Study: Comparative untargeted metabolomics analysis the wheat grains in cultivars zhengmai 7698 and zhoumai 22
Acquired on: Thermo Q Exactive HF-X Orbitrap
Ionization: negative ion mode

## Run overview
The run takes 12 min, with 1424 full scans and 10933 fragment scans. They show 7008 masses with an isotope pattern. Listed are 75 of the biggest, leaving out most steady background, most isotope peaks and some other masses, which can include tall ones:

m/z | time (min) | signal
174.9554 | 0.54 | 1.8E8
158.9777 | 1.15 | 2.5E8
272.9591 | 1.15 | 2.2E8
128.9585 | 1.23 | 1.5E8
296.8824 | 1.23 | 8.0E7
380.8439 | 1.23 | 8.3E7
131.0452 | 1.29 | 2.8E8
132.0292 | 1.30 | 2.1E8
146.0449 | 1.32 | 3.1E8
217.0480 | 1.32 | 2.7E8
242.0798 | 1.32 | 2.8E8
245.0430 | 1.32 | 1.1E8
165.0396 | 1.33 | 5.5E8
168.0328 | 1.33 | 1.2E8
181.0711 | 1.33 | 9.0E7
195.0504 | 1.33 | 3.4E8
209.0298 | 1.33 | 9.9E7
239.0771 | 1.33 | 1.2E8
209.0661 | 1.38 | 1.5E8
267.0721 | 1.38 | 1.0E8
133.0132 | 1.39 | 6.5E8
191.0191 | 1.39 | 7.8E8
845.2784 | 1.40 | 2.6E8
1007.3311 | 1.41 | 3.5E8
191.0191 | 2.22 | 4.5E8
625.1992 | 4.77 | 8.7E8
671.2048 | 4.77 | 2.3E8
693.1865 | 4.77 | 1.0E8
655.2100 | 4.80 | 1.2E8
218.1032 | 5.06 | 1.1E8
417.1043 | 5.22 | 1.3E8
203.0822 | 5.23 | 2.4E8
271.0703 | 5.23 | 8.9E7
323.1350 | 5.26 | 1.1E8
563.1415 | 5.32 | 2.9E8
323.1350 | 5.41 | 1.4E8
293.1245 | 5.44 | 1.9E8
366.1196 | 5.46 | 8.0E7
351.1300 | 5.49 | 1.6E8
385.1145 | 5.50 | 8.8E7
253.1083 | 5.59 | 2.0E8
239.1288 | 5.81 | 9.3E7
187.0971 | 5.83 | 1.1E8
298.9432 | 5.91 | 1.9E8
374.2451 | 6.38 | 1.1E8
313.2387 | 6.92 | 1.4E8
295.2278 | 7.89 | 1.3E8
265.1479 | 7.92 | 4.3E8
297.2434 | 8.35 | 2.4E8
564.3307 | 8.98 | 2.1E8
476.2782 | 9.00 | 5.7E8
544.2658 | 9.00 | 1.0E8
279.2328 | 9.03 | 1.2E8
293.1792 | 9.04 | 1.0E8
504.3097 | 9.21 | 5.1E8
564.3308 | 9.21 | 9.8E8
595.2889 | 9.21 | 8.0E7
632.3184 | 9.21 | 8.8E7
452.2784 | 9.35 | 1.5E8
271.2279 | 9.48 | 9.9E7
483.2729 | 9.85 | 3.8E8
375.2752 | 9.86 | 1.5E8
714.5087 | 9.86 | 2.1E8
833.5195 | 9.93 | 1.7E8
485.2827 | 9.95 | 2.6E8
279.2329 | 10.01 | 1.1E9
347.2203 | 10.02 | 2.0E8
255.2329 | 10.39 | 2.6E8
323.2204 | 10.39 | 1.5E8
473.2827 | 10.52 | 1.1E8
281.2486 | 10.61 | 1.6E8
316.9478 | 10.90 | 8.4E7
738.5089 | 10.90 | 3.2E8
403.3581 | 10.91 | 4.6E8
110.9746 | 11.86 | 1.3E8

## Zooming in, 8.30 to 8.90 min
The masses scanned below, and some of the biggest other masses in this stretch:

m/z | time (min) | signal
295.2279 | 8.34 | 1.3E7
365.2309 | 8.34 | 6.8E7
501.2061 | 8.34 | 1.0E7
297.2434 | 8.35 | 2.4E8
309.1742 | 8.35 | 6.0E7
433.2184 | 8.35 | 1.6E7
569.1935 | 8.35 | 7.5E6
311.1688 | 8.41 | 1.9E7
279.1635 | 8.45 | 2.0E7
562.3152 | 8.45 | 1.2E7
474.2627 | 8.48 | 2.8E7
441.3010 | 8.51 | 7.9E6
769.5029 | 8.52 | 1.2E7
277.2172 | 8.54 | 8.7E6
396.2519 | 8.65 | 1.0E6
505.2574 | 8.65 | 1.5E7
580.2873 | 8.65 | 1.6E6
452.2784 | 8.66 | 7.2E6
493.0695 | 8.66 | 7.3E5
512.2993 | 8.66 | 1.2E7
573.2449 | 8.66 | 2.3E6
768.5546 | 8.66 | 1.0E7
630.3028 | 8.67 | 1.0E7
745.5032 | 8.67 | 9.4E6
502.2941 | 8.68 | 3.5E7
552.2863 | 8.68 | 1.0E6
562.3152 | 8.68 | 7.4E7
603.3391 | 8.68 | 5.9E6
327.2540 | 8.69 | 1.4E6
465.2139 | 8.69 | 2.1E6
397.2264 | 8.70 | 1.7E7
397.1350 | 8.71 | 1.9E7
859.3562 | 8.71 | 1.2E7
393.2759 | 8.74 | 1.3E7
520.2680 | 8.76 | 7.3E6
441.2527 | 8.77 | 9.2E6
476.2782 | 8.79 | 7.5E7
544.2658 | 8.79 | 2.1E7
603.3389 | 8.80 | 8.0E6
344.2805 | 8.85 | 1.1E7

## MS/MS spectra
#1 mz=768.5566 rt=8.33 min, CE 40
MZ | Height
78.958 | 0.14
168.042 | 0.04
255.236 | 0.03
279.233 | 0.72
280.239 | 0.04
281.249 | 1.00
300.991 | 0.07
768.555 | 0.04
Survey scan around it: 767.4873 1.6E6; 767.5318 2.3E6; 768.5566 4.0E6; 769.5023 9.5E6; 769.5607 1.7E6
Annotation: Best ion formula, uncertain: C43H79NO8P-. This ion alone may not settle the call.

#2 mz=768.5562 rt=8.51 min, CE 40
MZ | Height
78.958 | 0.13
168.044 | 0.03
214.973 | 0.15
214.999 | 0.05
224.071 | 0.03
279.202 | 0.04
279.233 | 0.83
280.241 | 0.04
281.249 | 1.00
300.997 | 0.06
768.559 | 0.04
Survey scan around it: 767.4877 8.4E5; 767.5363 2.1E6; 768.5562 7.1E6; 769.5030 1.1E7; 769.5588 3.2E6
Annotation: Ion formula C43H79NO8P-; adduct and structure open.

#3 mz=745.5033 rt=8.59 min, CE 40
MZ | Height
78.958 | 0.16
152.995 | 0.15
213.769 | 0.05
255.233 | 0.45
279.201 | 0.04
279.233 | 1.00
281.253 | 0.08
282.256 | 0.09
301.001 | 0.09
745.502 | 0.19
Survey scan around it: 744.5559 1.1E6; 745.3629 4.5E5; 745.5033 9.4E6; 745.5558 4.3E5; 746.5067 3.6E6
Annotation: phosphatidylglycerol (or its isomer BMP); PG 16:0_18:2; C40H75O10P; [M-H]-.
Annotated peaks:
- 745.502 precursor
- 152.995 C3H6O5P-
- 78.958 O3P-

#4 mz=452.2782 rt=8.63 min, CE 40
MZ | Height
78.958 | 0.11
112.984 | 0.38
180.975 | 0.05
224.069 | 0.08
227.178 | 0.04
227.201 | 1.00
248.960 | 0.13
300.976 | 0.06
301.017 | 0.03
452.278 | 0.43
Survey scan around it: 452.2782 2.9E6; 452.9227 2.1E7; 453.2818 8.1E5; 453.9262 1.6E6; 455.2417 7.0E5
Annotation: Ion formula C21H43NO7P-; adduct and structure open. The spectrum may be mixed.

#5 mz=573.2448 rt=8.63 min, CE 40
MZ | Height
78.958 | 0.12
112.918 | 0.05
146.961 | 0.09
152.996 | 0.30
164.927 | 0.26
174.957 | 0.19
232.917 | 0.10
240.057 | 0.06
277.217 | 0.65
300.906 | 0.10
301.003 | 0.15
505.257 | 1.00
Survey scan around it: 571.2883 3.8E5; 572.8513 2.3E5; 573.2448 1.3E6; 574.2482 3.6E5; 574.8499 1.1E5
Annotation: Best ion formula, uncertain: C25H43NaO11P-. This ion alone may not settle the call.

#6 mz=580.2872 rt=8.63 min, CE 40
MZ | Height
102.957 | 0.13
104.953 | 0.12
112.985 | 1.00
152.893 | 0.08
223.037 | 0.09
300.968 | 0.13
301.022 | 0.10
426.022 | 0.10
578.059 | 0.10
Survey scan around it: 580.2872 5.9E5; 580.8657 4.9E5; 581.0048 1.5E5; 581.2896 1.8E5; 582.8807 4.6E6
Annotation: Best ion formula, uncertain: C24H48NNaO11P-. This ion alone may not settle the call. (p = 0.60) The spectrum may be mixed.
Annotated peaks:
- 112.985 C2H2NaO4-
- 102.957 HNaO3P-

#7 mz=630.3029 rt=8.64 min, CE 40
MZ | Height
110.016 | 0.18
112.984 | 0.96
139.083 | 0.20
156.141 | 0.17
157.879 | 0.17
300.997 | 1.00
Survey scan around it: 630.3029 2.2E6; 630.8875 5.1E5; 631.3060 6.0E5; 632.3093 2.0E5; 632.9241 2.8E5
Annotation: Ion formula C28H50NNaO11P-; adduct and structure open. This ion alone may not settle the call.

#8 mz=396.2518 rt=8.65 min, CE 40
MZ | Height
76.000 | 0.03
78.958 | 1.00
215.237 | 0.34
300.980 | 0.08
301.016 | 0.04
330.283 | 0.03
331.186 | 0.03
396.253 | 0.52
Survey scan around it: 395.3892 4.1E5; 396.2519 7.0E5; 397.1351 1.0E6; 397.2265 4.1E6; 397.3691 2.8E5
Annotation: Formula candidates: C18H39NO6P-, score 0.86. If right, neutral C18H40NO6P, [M-H]-. Assuming C18H39NO6P-: fragment formulas: 215.237 C14H31O-, 78.958 O3P-. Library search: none.

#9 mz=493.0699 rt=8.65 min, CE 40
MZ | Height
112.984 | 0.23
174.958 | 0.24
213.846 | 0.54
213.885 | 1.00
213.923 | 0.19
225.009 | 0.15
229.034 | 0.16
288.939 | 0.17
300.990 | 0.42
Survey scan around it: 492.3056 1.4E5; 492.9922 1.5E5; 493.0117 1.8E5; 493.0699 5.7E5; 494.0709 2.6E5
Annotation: Reads as inorganic or metal-containing ion. (p = 0.65)

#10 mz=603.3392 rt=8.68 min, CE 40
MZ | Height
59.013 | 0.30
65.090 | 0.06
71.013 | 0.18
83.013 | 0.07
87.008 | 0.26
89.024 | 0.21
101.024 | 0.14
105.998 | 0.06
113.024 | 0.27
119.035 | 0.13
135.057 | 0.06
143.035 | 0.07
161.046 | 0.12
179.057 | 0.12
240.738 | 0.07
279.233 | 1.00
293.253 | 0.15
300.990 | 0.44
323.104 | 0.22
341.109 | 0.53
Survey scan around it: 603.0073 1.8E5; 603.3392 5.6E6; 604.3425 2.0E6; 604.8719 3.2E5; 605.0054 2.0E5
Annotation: Best ion formula, uncertain: C30H51O12-. This ion alone may not settle the call.

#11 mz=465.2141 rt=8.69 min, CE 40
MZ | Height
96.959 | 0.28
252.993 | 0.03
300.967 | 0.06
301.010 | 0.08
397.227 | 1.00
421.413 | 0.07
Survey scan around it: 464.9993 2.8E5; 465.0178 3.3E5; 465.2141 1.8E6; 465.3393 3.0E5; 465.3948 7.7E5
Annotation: Best ion formula, uncertain: C19H38NaO9S-. This ion alone may not settle the call. The spectrum may be mixed.

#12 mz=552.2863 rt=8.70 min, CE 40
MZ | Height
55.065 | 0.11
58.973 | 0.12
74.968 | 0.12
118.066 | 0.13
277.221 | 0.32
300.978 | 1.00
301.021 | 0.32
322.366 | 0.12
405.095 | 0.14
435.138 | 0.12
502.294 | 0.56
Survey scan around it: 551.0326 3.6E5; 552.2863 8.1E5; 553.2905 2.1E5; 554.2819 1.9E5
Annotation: Best ion formula, uncertain: C26H48ClNO7P-. This scan alone may not settle the call.

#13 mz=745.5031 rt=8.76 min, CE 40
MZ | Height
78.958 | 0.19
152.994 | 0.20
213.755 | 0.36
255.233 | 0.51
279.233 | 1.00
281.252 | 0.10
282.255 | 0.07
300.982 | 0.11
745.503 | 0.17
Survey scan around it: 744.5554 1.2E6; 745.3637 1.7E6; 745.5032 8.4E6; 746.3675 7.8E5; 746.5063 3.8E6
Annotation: phosphatidylglycerol (or its isomer BMP); PG 16:0_18:2; C40H75O10P; [M-H]-. Double-bond positions are not determined.
Annotated peaks:
- 745.503 precursor
- 152.994 C3H6O5P-
- 78.958 O3P-

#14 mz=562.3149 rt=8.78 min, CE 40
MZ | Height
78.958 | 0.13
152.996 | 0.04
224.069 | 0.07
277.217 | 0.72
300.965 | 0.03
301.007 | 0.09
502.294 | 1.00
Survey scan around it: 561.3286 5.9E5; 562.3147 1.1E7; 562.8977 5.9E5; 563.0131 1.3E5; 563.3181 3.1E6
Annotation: Appears at about the same time as scan 12, and together they fit one molecule, C26H48NO7P, as [M+Cl]- there and [M+HCOO]- here. [M+HCOO]- of LPC 18:3, C26H48NO7P (rule-based lipid annotation).
Annotated peaks:
- 224.069 C7H15NO5P-
- 78.958 O3P-

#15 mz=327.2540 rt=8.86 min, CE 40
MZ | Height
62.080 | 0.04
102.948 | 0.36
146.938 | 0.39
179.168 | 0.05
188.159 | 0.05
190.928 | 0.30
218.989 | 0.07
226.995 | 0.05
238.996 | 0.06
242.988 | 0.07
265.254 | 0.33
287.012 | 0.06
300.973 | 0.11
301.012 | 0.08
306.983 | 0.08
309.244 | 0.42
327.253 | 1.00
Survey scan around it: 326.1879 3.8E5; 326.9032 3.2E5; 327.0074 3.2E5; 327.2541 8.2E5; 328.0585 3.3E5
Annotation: Ion formula C19H35O4-; adduct and structure open. This scan alone may not settle the call. The spectrum may be mixed.

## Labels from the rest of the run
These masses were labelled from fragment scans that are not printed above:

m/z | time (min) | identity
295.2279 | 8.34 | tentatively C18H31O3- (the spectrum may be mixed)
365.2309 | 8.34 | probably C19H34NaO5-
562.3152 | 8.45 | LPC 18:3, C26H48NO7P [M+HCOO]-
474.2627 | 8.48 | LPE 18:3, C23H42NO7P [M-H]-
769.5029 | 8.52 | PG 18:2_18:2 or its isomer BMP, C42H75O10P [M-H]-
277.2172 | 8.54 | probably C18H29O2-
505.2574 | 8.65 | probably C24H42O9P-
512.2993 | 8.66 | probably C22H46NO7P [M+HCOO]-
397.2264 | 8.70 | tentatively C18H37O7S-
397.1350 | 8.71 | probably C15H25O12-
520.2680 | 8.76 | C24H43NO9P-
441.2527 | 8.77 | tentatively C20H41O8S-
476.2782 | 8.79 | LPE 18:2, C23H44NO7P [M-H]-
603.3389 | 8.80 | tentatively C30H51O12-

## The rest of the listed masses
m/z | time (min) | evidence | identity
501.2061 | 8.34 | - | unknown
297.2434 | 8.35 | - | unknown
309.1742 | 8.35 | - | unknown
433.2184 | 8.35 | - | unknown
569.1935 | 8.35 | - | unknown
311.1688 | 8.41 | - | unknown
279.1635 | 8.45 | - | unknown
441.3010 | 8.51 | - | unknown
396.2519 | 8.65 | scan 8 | unknown
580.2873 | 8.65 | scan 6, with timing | probably [M+HCOO+HCOONa]- of the molecule that gives 512.2993 (C22H46NO7P)
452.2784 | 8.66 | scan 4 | probably C21H43NO7P- (the spectrum may be mixed)
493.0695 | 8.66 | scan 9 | probably an inorganic or metal-containing ion
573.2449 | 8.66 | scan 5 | tentatively C25H43NaO11P-
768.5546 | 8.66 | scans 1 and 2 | tentatively C43H79NO8P-
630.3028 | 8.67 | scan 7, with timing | probably [M+HCOO+HCOONa]- of the molecule that gives 562.3152 (LPC 18:3)
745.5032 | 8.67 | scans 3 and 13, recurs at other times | PG 16:0_18:2 or its isomer BMP, C40H75O10P [M-H]- (perhaps background, or a peak's tail)
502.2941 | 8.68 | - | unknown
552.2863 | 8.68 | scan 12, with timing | probably [M+Cl]- of the molecule that gives 562.3152 (LPC 18:3)
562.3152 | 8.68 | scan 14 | LPC 18:3, C26H48NO7P [M+HCOO]-
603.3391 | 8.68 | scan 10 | tentatively C30H51O12-
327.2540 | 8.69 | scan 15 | probably C19H35O4- (the spectrum may be mixed)
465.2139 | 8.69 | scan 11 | tentatively C19H38NaO9S- (the spectrum may be mixed)
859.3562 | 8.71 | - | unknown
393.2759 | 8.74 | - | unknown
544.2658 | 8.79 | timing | probably [M-H+HCOONa]- of the molecule that gives 476.2782 (LPE 18:2)
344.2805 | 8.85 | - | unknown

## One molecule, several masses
- At 8.66 min, 2 masses probably come from one molecule, C22H46NO7P: 512.2993 [M+HCOO]- and 580.2873 [M+HCOO+HCOONa]-.
- At 8.68 min, 3 masses probably come from one molecule, LPC 18:3 (C26H48NO7P): 562.3152 [M+HCOO]-, 552.2863 [M+Cl]- and 630.3028 [M+HCOO+HCOONa]-.
- At 8.79 min, 2 masses probably come from one molecule, LPE 18:2 (C23H44NO7P): 476.2782 [M-H]- and 544.2658 [M-H+HCOONa]-.